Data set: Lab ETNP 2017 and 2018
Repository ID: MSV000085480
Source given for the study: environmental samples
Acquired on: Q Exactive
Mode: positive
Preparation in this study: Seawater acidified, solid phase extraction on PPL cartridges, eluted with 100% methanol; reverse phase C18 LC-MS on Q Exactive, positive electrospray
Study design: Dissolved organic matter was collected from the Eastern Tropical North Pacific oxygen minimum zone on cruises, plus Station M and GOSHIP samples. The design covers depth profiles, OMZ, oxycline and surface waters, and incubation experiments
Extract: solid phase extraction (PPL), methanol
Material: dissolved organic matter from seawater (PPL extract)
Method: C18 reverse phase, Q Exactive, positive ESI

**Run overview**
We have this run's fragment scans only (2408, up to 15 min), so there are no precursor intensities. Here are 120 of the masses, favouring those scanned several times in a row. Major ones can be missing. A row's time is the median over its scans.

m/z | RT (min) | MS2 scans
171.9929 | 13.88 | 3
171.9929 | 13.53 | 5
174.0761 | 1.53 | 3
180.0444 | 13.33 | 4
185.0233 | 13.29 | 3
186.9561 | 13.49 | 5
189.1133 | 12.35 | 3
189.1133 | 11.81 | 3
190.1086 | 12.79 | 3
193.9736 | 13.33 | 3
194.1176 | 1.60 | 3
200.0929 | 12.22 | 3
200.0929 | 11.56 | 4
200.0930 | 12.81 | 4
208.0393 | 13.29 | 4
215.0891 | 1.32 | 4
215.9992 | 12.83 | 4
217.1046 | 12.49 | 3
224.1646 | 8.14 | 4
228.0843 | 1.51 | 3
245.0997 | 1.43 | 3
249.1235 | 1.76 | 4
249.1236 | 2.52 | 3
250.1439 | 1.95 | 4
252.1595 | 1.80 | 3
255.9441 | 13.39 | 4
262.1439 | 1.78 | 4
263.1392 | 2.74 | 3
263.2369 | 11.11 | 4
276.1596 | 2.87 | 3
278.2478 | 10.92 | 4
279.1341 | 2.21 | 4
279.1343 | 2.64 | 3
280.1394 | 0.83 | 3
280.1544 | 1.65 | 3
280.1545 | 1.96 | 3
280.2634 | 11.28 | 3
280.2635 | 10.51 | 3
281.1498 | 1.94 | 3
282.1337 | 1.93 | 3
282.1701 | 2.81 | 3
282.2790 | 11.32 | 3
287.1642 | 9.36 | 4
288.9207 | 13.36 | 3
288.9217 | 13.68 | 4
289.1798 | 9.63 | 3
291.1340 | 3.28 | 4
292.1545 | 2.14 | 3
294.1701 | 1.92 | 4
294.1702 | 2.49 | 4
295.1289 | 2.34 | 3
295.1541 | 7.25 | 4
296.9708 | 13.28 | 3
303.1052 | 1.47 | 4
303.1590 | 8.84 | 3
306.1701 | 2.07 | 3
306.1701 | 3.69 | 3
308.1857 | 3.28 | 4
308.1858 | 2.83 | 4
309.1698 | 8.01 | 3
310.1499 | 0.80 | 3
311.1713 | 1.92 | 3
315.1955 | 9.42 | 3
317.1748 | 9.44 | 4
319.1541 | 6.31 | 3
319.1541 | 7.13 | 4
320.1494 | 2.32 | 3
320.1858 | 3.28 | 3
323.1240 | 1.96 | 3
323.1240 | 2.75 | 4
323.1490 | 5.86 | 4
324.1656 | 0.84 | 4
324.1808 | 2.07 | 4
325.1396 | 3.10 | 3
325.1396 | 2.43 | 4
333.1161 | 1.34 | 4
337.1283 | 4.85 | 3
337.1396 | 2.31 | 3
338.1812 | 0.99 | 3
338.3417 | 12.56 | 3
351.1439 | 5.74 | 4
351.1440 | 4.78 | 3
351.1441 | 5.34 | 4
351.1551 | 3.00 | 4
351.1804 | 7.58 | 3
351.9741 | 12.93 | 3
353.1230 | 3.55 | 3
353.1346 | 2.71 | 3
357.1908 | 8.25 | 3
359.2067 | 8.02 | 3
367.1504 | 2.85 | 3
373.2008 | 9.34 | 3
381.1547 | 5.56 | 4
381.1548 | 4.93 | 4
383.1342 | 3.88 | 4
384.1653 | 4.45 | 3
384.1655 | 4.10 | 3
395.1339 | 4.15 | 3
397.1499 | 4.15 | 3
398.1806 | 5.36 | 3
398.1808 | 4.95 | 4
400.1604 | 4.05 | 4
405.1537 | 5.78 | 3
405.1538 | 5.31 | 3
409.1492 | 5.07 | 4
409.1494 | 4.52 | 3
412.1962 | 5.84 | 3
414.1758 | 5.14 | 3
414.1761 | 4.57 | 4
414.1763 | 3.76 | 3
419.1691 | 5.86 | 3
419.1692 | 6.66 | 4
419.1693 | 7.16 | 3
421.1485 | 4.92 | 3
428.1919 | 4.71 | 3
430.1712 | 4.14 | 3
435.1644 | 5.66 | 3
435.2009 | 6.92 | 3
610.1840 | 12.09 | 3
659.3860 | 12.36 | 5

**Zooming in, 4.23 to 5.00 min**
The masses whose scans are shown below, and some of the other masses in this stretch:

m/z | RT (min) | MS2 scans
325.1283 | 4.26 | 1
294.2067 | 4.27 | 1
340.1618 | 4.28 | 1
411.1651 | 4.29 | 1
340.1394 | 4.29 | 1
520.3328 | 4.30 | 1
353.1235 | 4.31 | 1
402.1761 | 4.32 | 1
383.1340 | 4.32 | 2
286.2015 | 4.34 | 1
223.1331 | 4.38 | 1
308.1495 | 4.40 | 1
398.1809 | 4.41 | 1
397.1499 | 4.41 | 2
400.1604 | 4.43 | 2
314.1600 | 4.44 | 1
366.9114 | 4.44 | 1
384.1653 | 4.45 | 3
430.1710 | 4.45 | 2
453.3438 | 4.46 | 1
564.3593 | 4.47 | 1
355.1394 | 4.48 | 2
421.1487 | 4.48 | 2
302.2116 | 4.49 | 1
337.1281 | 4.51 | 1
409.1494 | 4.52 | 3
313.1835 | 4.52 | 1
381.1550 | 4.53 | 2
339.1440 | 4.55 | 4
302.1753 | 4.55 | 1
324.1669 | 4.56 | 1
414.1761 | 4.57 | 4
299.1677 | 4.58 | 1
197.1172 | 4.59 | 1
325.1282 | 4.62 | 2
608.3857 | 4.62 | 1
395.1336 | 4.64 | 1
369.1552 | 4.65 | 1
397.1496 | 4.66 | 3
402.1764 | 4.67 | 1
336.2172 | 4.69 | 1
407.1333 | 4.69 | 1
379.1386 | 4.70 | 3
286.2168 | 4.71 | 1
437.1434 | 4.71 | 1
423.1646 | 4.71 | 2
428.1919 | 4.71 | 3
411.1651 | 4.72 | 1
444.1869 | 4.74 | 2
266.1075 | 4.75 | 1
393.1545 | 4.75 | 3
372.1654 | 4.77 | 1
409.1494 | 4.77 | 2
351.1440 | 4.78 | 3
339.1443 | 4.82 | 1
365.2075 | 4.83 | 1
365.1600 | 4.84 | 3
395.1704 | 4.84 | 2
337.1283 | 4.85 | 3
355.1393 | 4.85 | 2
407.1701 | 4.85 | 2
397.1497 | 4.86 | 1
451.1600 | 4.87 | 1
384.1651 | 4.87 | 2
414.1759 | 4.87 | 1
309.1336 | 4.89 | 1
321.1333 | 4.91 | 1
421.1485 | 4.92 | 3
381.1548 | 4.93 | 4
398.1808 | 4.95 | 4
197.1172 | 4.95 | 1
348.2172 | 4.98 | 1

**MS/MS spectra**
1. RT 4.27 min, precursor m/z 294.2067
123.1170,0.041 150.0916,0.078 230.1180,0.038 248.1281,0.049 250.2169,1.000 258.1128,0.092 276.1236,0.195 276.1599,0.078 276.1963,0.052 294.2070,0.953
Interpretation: Ion formula C17H28NO3+; adduct and structure open.
Annotated peaks:
- 123.1170: C9H15+ (loss of C8H13NO3)
- 150.0916: C9H12NO+ (loss of C8H16O2)
- 250.2169: C16H28NO+ (loss of CO2)
- 276.1963: C17H26NO2+ (loss of H2O)
- 294.2070: C17H28NO3+ (precursor)

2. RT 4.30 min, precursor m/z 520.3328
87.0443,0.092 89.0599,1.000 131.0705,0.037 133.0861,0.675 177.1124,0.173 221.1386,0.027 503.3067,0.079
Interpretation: C22H46O12, seen as [M+NH4]+. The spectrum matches undecaethylene glycol, OCCOCCOCCOCCOCCOCCOCCOCCOCCOCCOCCO (MSI level 2).
Annotated peaks:
- 87.0443: C4H7O2+
- 89.0599: C4H9O2+ (piece *CCOCCO)
- 131.0705: C6H11O3+
- 133.0861: C6H13O3+ (piece *CCOCCOCCO)
- 177.1124: C8H17O4+ (piece *CCOCCOCCOCCO)
- 221.1386: C10H21O5+ (piece *CCOCCOCCOCCOCCO)
- 503.3067: C22H47O12+ (loss of NH3)

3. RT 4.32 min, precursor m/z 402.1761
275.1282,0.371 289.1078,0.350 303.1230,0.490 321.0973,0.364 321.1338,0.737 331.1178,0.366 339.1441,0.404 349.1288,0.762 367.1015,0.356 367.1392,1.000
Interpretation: Likely formula C18H24O9 ([M+NH4]+, ion C18H28NO9+).
Annotated peaks:
- 275.1282: C16H19O4+
- 289.1078: C16H17O5+
- 303.1230: C17H19O5+
- 321.0973: C16H17O7+
- 321.1338: C17H21O6+
- 331.1178: C18H19O6+
- 339.1441: C17H23O7+ (loss of CH5NO2)
- 349.1288: C18H21O7+ (loss of 2 H2O + NH3)
- 367.1392: C18H23O8+ (loss of H2O + NH3)

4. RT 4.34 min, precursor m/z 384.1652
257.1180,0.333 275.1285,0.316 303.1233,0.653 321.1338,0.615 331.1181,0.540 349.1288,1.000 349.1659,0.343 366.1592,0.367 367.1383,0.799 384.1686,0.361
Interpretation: Likely formula C18H22O8 ([M+NH4]+, ion C18H26NO8+).
Annotated peaks:
- 257.1180: C16H17O3+
- 275.1285: C16H19O4+ (loss of C2H7NO4)
- 303.1233: C17H19O5+
- 321.1338: C17H21O6+ (loss of CH5NO2)
- 331.1181: C18H19O6+ (loss of 2 H2O + NH3)
- 349.1288: C18H21O7+ (loss of H2O + NH3)
- 367.1383: C18H23O8+ (loss of NH3)
- 384.1686: C18H26NO8+ (precursor)

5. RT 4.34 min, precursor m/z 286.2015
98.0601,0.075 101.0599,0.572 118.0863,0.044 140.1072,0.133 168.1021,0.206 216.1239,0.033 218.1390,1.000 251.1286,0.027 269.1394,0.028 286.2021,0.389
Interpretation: Ion formula C15H28NO4+; adduct and structure open.
Annotated peaks:
- 98.0601: C5H8NO+ (loss of C10H20O3)
- 101.0599: C5H9O2+ (loss of C10H19NO2)
- 118.0863: C5H12NO2+ (loss of C10H16O2)
- 140.1072: C8H14NO+ (loss of C7H14O3)
- 168.1021: C9H14NO2+ (loss of C6H14O2)
- 218.1390: C10H20NO4+ (loss of C5H8)
- 286.2021: C15H28NO4+ (precursor)

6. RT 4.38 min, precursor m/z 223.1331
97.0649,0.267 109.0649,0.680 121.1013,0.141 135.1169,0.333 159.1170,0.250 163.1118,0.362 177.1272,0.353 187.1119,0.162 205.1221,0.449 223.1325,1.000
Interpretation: Ion formula C13H19O3+; adduct and structure open.
Annotated peaks:
- 97.0649: C6H9O+ (loss of C7H10O2)
- 109.0649: C7H9O+ (loss of C6H10O2)
- 121.1013: C9H13+ (loss of C4H6O3)
- 135.1169: C10H15+ (loss of C3H4O3)
- 159.1170: C12H15+ (loss of CH2O2 + H2O)
- 163.1118: C11H15O+ (loss of C2H4O2)
- 177.1272: C12H17O+ (loss of CH2O2)
- 187.1119: C13H15O+ (loss of 2 H2O)
- 205.1221: C13H17O2+ (loss of H2O)
- 223.1325: C13H19O3+ (precursor)

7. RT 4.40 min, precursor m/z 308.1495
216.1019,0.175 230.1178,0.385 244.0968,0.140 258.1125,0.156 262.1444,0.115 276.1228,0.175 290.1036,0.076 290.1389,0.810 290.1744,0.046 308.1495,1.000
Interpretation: Likely formula C16H21NO5 ([M+H]+, ion C16H22NO5+).
Annotated peaks:
- 216.1019: C13H14NO2+ (loss of C3H8O3)
- 230.1178: C14H16NO2+ (loss of C2H6O3)
- 244.0968: C14H14NO3+
- 258.1125: C15H16NO3+
- 262.1444: C15H20NO3+ (loss of CH2O2)
- 276.1228: C15H18NO4+ (loss of CH4O)
- 290.1389: C16H20NO4+ (loss of H2O)
- 308.1495: C16H22NO5+ (precursor)

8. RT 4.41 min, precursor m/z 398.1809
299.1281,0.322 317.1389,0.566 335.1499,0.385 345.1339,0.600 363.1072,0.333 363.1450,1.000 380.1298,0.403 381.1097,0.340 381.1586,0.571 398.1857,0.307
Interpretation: Likely formula C19H24O8 ([M+NH4]+, ion C19H28NO8+).
Annotated peaks:
- 299.1281: C18H19O4+
- 317.1389: C18H21O5+
- 335.1499: C18H23O6+ (loss of CH5NO2)
- 345.1339: C19H21O6+ (loss of 2 H2O + NH3)
- 363.1450: C19H23O7+ (loss of H2O + NH3)
- 398.1857: C19H28NO8+ (precursor)

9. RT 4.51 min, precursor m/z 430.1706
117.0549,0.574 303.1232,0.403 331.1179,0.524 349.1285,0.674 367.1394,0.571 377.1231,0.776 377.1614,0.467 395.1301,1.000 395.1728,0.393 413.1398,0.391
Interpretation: Likely formula C19H24O10 ([M+NH4]+, ion C19H28NO10+).
Annotated peaks:
- 117.0549: C5H9O3+
- 303.1232: C17H19O5+
- 331.1179: C18H19O6+
- 349.1285: C18H21O7+
- 367.1394: C18H23O8+ (loss of CH5NO2)
- 377.1231: C19H21O8+ (loss of 2 H2O + NH3)

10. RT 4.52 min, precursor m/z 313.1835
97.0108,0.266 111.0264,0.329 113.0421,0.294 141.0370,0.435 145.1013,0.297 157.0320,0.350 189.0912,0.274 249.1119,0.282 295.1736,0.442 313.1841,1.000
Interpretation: Tentative composition C17H29O3S+. A better scan would help confirm this.
Annotated peaks:
- 97.0108: C5H5S+
- 111.0264: C6H7S+
- 113.0421: C6H9S+
- 141.0370: C7H9OS+ (loss of C10H20O2)
- 145.1013: C11H13+
- 157.0320: C7H9O2S+ (loss of C10H20O)
- 295.1736: C17H27O2S+ (loss of H2O)
- 313.1841: C17H29O3S+ (precursor)

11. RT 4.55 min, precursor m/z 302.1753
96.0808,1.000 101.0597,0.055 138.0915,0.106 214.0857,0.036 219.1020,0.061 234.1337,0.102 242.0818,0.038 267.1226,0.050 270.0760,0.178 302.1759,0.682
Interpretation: Tentative composition C18H24NO3+.
Annotated peaks:
- 96.0808: C6H10N+
- 101.0597: C5H9O2+
- 138.0915: C8H12NO+ (loss of C10H12O2)
- 219.1020: C13H15O3+ (loss of C5H9N)
- 302.1759: C18H24NO3+ (precursor)

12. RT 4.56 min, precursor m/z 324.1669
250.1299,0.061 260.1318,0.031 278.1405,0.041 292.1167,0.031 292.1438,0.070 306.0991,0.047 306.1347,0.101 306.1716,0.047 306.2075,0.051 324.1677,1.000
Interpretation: Formula: undetermined. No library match.

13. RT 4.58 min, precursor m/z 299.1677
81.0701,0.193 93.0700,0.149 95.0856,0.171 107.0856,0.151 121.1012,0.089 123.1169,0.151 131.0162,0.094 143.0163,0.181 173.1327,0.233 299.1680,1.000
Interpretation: Tentative composition C16H27O3S+.
Annotated peaks:
- 81.0701: C6H9+
- 93.0700: C7H9+
- 95.0856: C7H11+
- 107.0856: C8H11+ (loss of C8H16O3S)
- 121.1012: C9H13+ (loss of C7H14O3S)
- 123.1169: C9H15+ (loss of C7H12O3S)
- 131.0162: C5H7O2S+ (loss of C11H20O)
- 143.0163: C6H7O2S+ (loss of C10H20O)
- 173.1327: C13H17+
- 299.1680: C16H27O3S+ (precursor)

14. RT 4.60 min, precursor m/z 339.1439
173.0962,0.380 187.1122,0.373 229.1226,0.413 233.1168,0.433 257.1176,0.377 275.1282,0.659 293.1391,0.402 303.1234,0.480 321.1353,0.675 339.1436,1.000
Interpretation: Likely formula C17H22O7 ([M+H]+, ion C17H23O7+).
Annotated peaks:
- 173.0962: C12H13O+ (loss of C5H10O6)
- 187.1122: C13H15O+ (loss of C4H8O6)
- 229.1226: C15H17O2+ (loss of C2H6O5)
- 233.1168: C14H17O3+ (loss of C3H6O4)
- 257.1176: C16H17O3+
- 275.1282: C16H19O4+ (loss of CH2O2 + H2O)
- 293.1391: C16H21O5+ (loss of CH2O2)
- 303.1234: C17H19O5+ (loss of 2 H2O)
- 339.1436: C17H23O7+ (precursor)
Possible structures for C17H22O7 [M+H]+ (probability):
- CC1C(=O)OC2CC3(C)C4(CC=O)CCCOC(=O)C3(OC4O)C21 0.08
- Oidiodendrolide B, COC1OC(=O)CC2(O)C3(C)CCCC4(C)C(=O)OC(C43)C3OC132 0.06
- none of these 0.86

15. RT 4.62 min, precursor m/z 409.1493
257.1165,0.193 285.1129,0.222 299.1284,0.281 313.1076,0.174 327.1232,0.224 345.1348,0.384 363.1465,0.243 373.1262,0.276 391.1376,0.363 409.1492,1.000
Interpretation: Ion formula C20H25O9+; adduct and structure open.
Annotated peaks:
- 257.1165: C16H17O3+ (loss of C4H8O6)
- 285.1129: C17H17O4+ (loss of C3H8O5)
- 299.1284: C18H19O4+ (loss of C2H6O5)
- 313.1076: C18H17O5+
- 327.1232: C19H19O5+
- 391.1376: C20H23O8+ (loss of H2O)
- 409.1492: C20H25O9+ (precursor)

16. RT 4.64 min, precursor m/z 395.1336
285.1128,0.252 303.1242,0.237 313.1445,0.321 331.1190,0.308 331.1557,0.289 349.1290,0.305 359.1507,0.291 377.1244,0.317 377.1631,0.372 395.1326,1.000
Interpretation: Likely formula C19H22O9 ([M+H]+, ion C19H23O9+).
Annotated peaks:
- 285.1128: C17H17O4+ (loss of C2H6O5)
- 349.1290: C18H21O7+ (loss of CH2O2)
- 377.1244: C19H21O8+ (loss of H2O)
- 395.1326: C19H23O9+ (precursor)

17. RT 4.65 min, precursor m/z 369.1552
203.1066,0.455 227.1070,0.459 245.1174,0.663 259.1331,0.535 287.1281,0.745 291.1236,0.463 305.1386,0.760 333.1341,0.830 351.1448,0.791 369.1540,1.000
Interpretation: Likely formula C18H24O8 ([M+H]+, ion C18H25O8+).
Annotated peaks:
- 203.1066: C13H15O2+ (loss of C5H10O6)
- 227.1070: C15H15O2+
- 245.1174: C15H17O3+ (loss of C3H8O5)
- 259.1331: C16H19O3+ (loss of C2H6O5)
- 287.1281: C17H19O4+
- 291.1236: C16H19O5+ (loss of C2H6O3)
- 305.1386: C17H21O5+ (loss of CH2O2 + H2O)
- 333.1341: C18H21O6+ (loss of 2 H2O)
- 351.1448: C18H23O7+ (loss of H2O)
- 369.1540: C18H25O8+ (precursor)

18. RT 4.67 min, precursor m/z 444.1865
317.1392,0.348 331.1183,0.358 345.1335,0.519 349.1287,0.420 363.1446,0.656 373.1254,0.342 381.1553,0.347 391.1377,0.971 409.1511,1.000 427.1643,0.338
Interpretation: Likely formula C20H26O10 ([M+NH4]+, ion C20H30NO10+).
Annotated peaks:
- 317.1392: C18H21O5+
- 331.1183: C18H19O6+
- 345.1335: C19H21O6+
- 349.1287: C18H21O7+
- 363.1446: C19H23O7+
- 381.1553: C19H25O8+ (loss of CH5NO2)
- 391.1377: C20H23O8+ (loss of 2 H2O + NH3)

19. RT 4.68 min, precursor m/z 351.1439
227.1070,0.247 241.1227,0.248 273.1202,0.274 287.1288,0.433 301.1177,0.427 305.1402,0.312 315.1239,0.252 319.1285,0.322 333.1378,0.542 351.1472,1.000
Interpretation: Mass differences fit 2 H2O to 315.1239, CH2O2 + H2O to 287.1288. Formula: undetermined. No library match.

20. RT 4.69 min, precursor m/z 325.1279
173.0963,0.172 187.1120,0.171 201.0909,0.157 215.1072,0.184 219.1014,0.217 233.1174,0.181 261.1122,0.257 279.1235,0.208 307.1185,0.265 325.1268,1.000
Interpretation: Likely formula C16H20O7 ([M+H]+, ion C16H21O7+).
Annotated peaks:
- 173.0963: C12H13O+ (loss of C4H8O6)
- 187.1120: C13H15O+ (loss of C3H6O6)
- 201.0909: C13H13O2+ (loss of C3H8O5)
- 215.1072: C14H15O2+ (loss of C2H6O5)
- 219.1014: C13H15O3+ (loss of C3H6O4)
- 233.1174: C14H17O3+ (loss of C2H4O4)
- 261.1122: C15H17O4+ (loss of CH2O2 + H2O)
- 279.1235: C15H19O5+ (loss of CH2O2)
- 307.1185: C16H19O6+ (loss of H2O)
- 325.1268: C16H21O7+ (precursor)

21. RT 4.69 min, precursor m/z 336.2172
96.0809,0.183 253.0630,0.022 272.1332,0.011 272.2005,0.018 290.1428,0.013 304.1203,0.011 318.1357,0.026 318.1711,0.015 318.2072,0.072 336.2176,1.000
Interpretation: Likely formula C19H29NO4 ([M+H]+, ion C19H30NO4+).
Annotated peaks:
- 96.0809: C6H10N+
- 272.2005: C18H26NO+ (loss of CH2O2 + H2O)
- 318.2072: C19H28NO3+ (loss of H2O)
- 336.2176: C19H30NO4+ (precursor)

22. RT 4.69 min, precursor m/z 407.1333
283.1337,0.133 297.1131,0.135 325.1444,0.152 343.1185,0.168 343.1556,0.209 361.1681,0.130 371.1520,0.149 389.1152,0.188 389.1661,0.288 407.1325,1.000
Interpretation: Tentative composition C20H23O9+.
Annotated peaks:
- 283.1337: C18H19O3+ (loss of C2H4O6)
- 297.1131: C18H17O4+ (loss of C2H6O5)
- 343.1185: C19H19O6+ (loss of CH2O2 + H2O)
- 407.1325: C20H23O9+ (precursor)

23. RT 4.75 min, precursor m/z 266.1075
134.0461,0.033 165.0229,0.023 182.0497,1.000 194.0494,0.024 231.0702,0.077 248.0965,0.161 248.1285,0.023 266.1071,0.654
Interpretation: Likely CSc1nc(NCC=C(C)CO)c2[nH]cnc2n1 (C11H15N5OS, [M+H]+). Class: Imidazopyrimidines.
Annotated peaks:
- 182.0497: C6H8N5S+ (piece *Nc1nc(SC)nc2nc[nH]c12)
- 231.0702: C11H11N4S+ (loss of H2O + NH3)
- 248.0965: C11H14N5S+ (loss of H2O)
- 266.1071: C11H16N5OS+ (precursor)
Possible structures for C11H15N5OS [M+H]+ (probability):
- CSc1nc(NCC=C(C)CO)c2[nH]cnc2n1 0.80
- none of these 0.20

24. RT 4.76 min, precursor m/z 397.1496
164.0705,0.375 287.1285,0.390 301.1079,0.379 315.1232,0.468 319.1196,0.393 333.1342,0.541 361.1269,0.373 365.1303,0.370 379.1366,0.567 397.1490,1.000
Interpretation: Likely formula C19H24O9 ([M+H]+, ion C19H25O9+).
Annotated peaks:
- 287.1285: C17H19O4+ (loss of C2H6O5)
- 301.1079: C17H17O5+
- 315.1232: C18H19O5+
- 333.1342: C18H21O6+ (loss of CH2O2 + H2O)
- 397.1490: C19H25O9+ (precursor)

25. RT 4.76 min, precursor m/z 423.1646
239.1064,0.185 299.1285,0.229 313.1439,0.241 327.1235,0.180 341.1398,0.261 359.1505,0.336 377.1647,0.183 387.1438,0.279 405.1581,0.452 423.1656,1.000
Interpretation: Likely formula C21H26O9 ([M+H]+, ion C21H27O9+). Class: Prenol lipids.
Annotated peaks:
- 239.1064: C16H15O2+ (loss of C5H12O7)
- 299.1285: C18H19O4+ (loss of C3H8O5)
- 313.1439: C19H21O4+ (loss of C2H6O5)
- 327.1235: C19H19O5+
- 387.1438: C21H23O7+ (loss of 2 H2O)
- 423.1656: C21H27O9+ (precursor)

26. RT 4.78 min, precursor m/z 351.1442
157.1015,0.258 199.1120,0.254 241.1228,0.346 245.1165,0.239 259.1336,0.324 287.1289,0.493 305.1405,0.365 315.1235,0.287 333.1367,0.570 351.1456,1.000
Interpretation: Likely formula C18H22O7 ([M+H]+, ion C18H23O7+).
Annotated peaks:
- 157.1015: C12H13+ (loss of C6H10O7)
- 199.1120: C14H15O+ (loss of C4H8O6)
- 241.1228: C16H17O2+ (loss of C2H6O5)
- 245.1165: C15H17O3+ (loss of C3H6O4)
- 259.1336: C16H19O3+ (loss of C2H4O4)
- 287.1289: C17H19O4+ (loss of CH2O2 + H2O)
- 315.1235: C18H19O5+ (loss of 2 H2O)
- 351.1456: C18H23O7+ (precursor)

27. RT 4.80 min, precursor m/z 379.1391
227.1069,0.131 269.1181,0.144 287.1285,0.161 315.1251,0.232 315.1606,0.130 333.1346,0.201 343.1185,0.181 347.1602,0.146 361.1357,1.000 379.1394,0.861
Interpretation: Ion formula C19H23O8+; adduct and structure open.

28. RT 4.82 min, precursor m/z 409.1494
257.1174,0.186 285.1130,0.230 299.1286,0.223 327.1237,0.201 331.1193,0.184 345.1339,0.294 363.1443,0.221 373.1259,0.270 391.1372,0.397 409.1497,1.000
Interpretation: Appears at about the same time as scan 18, and the two masses fit one molecule, C20H26O10, as [M+NH4]+ there and [M+H-H2O]+ here. The ion is then C20H25O9+.
Annotated peaks:
- 257.1174: C16H17O3+ (loss of C4H8O6)
- 285.1130: C17H17O4+ (loss of C3H8O5)
- 299.1286: C18H19O4+ (loss of C2H6O5)
- 327.1237: C19H19O5+
- 345.1339: C19H21O6+ (loss of CH2O2 + H2O)
- 363.1443: C19H23O7+ (loss of CH2O2)
- 409.1497: C20H25O9+ (precursor)

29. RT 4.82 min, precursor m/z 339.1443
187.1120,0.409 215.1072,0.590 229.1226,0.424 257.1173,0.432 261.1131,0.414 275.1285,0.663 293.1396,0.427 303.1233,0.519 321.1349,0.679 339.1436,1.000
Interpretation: Likely formula C17H22O7 ([M+H]+, ion C17H23O7+).
Annotated peaks:
- 187.1120: C13H15O+ (loss of C4H8O6)
- 215.1072: C14H15O2+ (loss of C3H8O5)
- 229.1226: C15H17O2+ (loss of C2H6O5)
- 257.1173: C16H17O3+
- 261.1131: C15H17O4+ (loss of C2H6O3)
- 275.1285: C16H19O4+ (loss of CH2O2 + H2O)
- 293.1396: C16H21O5+ (loss of CH2O2)
- 303.1233: C17H19O5+ (loss of 2 H2O)
- 339.1436: C17H23O7+ (precursor)

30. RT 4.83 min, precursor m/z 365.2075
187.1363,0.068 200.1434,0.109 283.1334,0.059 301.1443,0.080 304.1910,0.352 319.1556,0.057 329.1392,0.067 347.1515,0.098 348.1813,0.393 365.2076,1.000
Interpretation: Likely calcium adduct ion: CaC13H33N4O5+.

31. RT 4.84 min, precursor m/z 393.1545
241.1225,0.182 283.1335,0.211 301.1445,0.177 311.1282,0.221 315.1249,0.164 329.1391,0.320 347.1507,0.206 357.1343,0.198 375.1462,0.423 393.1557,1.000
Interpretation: Ion formula C20H25O8+; adduct and structure open.
Annotated peaks:
- 241.1225: C16H17O2+ (loss of C4H8O6)
- 283.1335: C18H19O3+ (loss of C2H6O5)
- 301.1445: C18H21O4+ (loss of C2H4O4)
- 311.1282: C19H19O4+
- 329.1391: C19H21O5+ (loss of CH2O2 + H2O)
- 357.1343: C20H21O6+ (loss of 2 H2O)
- 393.1557: C20H25O8+ (precursor)

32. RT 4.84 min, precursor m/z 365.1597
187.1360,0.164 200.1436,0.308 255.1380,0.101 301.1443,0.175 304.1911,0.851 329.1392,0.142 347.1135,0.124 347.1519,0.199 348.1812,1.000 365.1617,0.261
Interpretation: Ion formula C19H25O7+; adduct and structure open. A better scan would help confirm this.

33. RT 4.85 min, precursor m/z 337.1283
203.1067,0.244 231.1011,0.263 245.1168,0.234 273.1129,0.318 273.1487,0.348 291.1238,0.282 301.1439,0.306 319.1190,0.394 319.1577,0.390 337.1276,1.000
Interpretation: Ion formula C17H21O7+; adduct and structure open.
Annotated peaks:
- 203.1067: C13H15O2+ (loss of C4H6O5)
- 231.1011: C14H15O3+ (loss of C3H6O4)
- 245.1168: C15H17O3+ (loss of C2H4O4)
- 273.1129: C16H17O4+ (loss of CH2O2 + H2O)
- 291.1238: C16H19O5+ (loss of CH2O2)
- 337.1276: C17H21O7+ (precursor)

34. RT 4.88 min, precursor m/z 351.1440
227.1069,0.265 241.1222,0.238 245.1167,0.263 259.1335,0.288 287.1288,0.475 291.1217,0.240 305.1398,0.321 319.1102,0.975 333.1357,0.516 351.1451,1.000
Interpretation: Likely formula C18H22O7 ([M+H]+, ion C18H23O7+).
Annotated peaks:
- 227.1069: C15H15O2+ (loss of C3H8O5)
- 241.1222: C16H17O2+ (loss of C2H6O5)
- 245.1167: C15H17O3+ (loss of C3H6O4)
- 259.1335: C16H19O3+ (loss of C2H4O4)
- 287.1288: C17H19O4+ (loss of CH2O2 + H2O)
- 351.1451: C18H23O7+ (precursor)

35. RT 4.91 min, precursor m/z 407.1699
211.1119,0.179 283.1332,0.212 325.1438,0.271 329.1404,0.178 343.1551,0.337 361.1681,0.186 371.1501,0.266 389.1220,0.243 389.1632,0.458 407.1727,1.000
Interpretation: Likely formula C21H26O8 ([M+H]+, ion C21H27O8+).
Annotated peaks:
- 211.1119: C15H15O+ (loss of C6H12O7)
- 283.1332: C18H19O3+ (loss of C3H8O5)
- 325.1438: C20H21O4+
- 343.1551: C20H23O5+ (loss of CH2O2 + H2O)
- 371.1501: C21H23O6+ (loss of 2 H2O)
- 407.1727: C21H27O8+ (precursor)

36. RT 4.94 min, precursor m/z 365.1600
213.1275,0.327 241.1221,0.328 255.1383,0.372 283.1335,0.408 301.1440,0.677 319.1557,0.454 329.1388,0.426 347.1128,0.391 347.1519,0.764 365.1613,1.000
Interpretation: Likely formula C19H24O7 ([M+H]+, ion C19H25O7+).
Annotated peaks:
- 213.1275: C15H17O+ (loss of C4H8O6)
- 241.1221: C16H17O2+ (loss of C3H8O5)
- 255.1383: C17H19O2+ (loss of C2H6O5)
- 283.1335: C18H19O3+
- 301.1440: C18H21O4+ (loss of CH2O2 + H2O)
- 329.1388: C19H21O5+ (loss of 2 H2O)
- 365.1613: C19H25O7+ (precursor)

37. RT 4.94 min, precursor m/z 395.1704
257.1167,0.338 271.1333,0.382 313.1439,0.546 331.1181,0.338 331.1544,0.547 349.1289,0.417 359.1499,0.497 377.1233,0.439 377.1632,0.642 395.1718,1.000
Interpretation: Likely formula C20H26O8 ([M+H]+, ion C20H27O8+).
Annotated peaks:
- 257.1167: C16H17O3+ (loss of C4H10O5)
- 271.1333: C17H19O3+ (loss of C3H8O5)
- 313.1439: C19H21O4+
- 331.1181: C18H19O6+
- 331.1544: C19H23O5+ (loss of CH2O2 + H2O)
- 349.1289: C18H21O7+ (loss of C2H6O)
- 359.1499: C20H23O6+ (loss of 2 H2O)
- 395.1718: C20H27O8+ (precursor)

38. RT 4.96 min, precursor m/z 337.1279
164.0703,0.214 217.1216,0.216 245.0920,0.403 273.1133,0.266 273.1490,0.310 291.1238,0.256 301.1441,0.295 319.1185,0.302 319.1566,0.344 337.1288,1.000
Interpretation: Tentative composition C17H21O7+. A better scan would help confirm this.
Annotated peaks:
- 217.1216: C14H17O2+ (loss of C3H4O5)
- 273.1133: C16H17O4+ (loss of CH2O2 + H2O)
- 291.1238: C16H19O5+ (loss of CH2O2)
- 319.1185: C17H19O6+ (loss of H2O)
- 337.1288: C17H21O7+ (precursor)

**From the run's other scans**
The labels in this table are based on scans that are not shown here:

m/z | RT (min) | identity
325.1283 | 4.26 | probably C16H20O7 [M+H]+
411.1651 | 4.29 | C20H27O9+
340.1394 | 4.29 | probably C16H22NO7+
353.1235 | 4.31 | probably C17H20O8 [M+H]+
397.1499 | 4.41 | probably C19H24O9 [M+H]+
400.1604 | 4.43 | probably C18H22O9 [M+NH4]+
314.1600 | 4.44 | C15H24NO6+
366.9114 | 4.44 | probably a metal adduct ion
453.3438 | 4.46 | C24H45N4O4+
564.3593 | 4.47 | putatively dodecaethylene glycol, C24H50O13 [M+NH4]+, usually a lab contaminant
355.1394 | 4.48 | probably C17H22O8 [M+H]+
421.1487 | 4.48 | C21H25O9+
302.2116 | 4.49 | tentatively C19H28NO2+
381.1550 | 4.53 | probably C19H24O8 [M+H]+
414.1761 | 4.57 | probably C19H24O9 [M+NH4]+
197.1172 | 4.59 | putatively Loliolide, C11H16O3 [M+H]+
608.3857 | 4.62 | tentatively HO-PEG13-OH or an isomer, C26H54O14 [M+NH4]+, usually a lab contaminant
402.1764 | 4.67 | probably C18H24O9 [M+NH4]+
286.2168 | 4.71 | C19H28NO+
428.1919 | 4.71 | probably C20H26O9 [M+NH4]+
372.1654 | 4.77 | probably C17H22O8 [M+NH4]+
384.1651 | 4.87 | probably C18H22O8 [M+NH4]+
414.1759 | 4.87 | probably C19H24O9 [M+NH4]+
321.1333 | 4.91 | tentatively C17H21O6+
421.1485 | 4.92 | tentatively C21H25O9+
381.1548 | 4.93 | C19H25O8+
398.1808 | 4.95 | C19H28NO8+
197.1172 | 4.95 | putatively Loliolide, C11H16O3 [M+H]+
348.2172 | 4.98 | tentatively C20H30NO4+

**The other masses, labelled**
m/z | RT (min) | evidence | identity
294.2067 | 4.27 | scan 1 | C17H28NO3+
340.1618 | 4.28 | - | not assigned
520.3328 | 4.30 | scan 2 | putatively undecaethylene glycol, C22H46O12 [M+NH4]+, usually a lab contaminant
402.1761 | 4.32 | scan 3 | probably C18H24O9 [M+NH4]+
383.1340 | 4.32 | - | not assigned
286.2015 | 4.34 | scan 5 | C15H28NO4+
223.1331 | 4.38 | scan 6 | C13H19O3+
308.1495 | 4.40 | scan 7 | probably C16H21NO5 [M+H]+
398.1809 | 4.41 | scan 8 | probably C19H24O8 [M+NH4]+
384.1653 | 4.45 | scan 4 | probably C18H22O8 [M+NH4]+
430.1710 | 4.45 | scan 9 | probably C19H24O10 [M+NH4]+
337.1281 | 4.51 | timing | probably [M+H-H2O]+ of the molecule that gives 355.1394 (C17H22O8)
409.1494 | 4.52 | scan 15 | C20H25O9+
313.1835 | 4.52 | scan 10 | tentatively C17H29O3S+
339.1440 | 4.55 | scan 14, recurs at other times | probably C17H22O7 [M+H]+ (perhaps background, or a peak's tail)
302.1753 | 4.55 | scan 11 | tentatively C18H24NO3+
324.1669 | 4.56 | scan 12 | not assigned
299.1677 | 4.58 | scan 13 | tentatively C16H27O3S+
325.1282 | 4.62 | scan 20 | probably C16H20O7 [M+H]+
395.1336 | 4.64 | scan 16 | probably C19H22O9 [M+H]+
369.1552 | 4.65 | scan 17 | probably C18H24O8 [M+H]+
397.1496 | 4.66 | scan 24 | probably C19H24O9 [M+H]+
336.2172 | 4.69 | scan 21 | probably C19H29NO4 [M+H]+
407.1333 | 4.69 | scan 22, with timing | tentatively C20H23O9+, though it may just be [M+Na]+ of the molecule that gives 402.1764 (C18H24O9)
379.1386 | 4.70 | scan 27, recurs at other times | probably C19H23O8+ (perhaps background, or a peak's tail)
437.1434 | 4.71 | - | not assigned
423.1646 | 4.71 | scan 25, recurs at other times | probably C21H26O9 [M+H]+ (perhaps background, or a peak's tail)
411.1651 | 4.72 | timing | probably [M+H]+ of the molecule that gives 428.1919 (C20H26O9)
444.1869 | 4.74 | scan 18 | probably C20H26O10 [M+NH4]+
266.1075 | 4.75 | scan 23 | likely CSc1nc(NCC=C(C)CO)c2[nH]cnc2n1, C11H15N5OS [M+H]+
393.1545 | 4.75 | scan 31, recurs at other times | C20H25O8+ (perhaps background, or a peak's tail)
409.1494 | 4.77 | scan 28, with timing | probably [M+H-H2O]+ of the molecule that gives 444.1869 (C20H26O10)
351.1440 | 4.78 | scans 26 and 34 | probably C18H22O7 [M+H]+
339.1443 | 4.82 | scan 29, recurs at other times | probably C17H22O7 [M+H]+ (perhaps background, or a peak's tail)
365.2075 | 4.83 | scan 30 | probably a calcium adduct ion
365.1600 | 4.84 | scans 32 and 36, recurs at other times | probably C19H24O7 [M+H]+ (perhaps background, or a peak's tail)
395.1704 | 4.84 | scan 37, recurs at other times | probably C20H26O8 [M+H]+ (perhaps background, or a peak's tail)
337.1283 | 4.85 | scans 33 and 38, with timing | probably [M+H-H2O]+ of the molecule that gives 372.1654 (C17H22O8)
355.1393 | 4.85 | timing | probably [M+H]+ of the molecule that gives 372.1654 (C17H22O8)
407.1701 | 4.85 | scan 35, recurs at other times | probably C21H26O8 [M+H]+ (perhaps background, or a peak's tail)
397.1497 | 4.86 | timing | probably [M+H]+ of the molecule that gives 414.1759 (C19H24O9)
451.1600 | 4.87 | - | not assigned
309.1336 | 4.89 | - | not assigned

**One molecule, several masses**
- At 4.48 min, 2 masses probably come from one molecule, C17H22O8: 355.1394 [M+H]+ and 337.1281 [M+H-H2O]+.
- At 4.71 min, 2 masses probably come from one molecule, C20H26O9: 428.1919 [M+NH4]+ and 411.1651 [M+H]+.
- At 4.74 min, 2 masses probably come from one molecule, C20H26O10: 444.1869 [M+NH4]+ and 409.1494 [M+H-H2O]+.
- At 4.77 min, 3 masses probably come from one molecule, C17H22O8: 372.1654 [M+NH4]+, 355.1393 [M+H]+ and 337.1283 [M+H-H2O]+.
- At 4.87 min, 2 masses probably come from one molecule, C19H24O9: 414.1759 [M+NH4]+ and 397.1497 [M+H]+.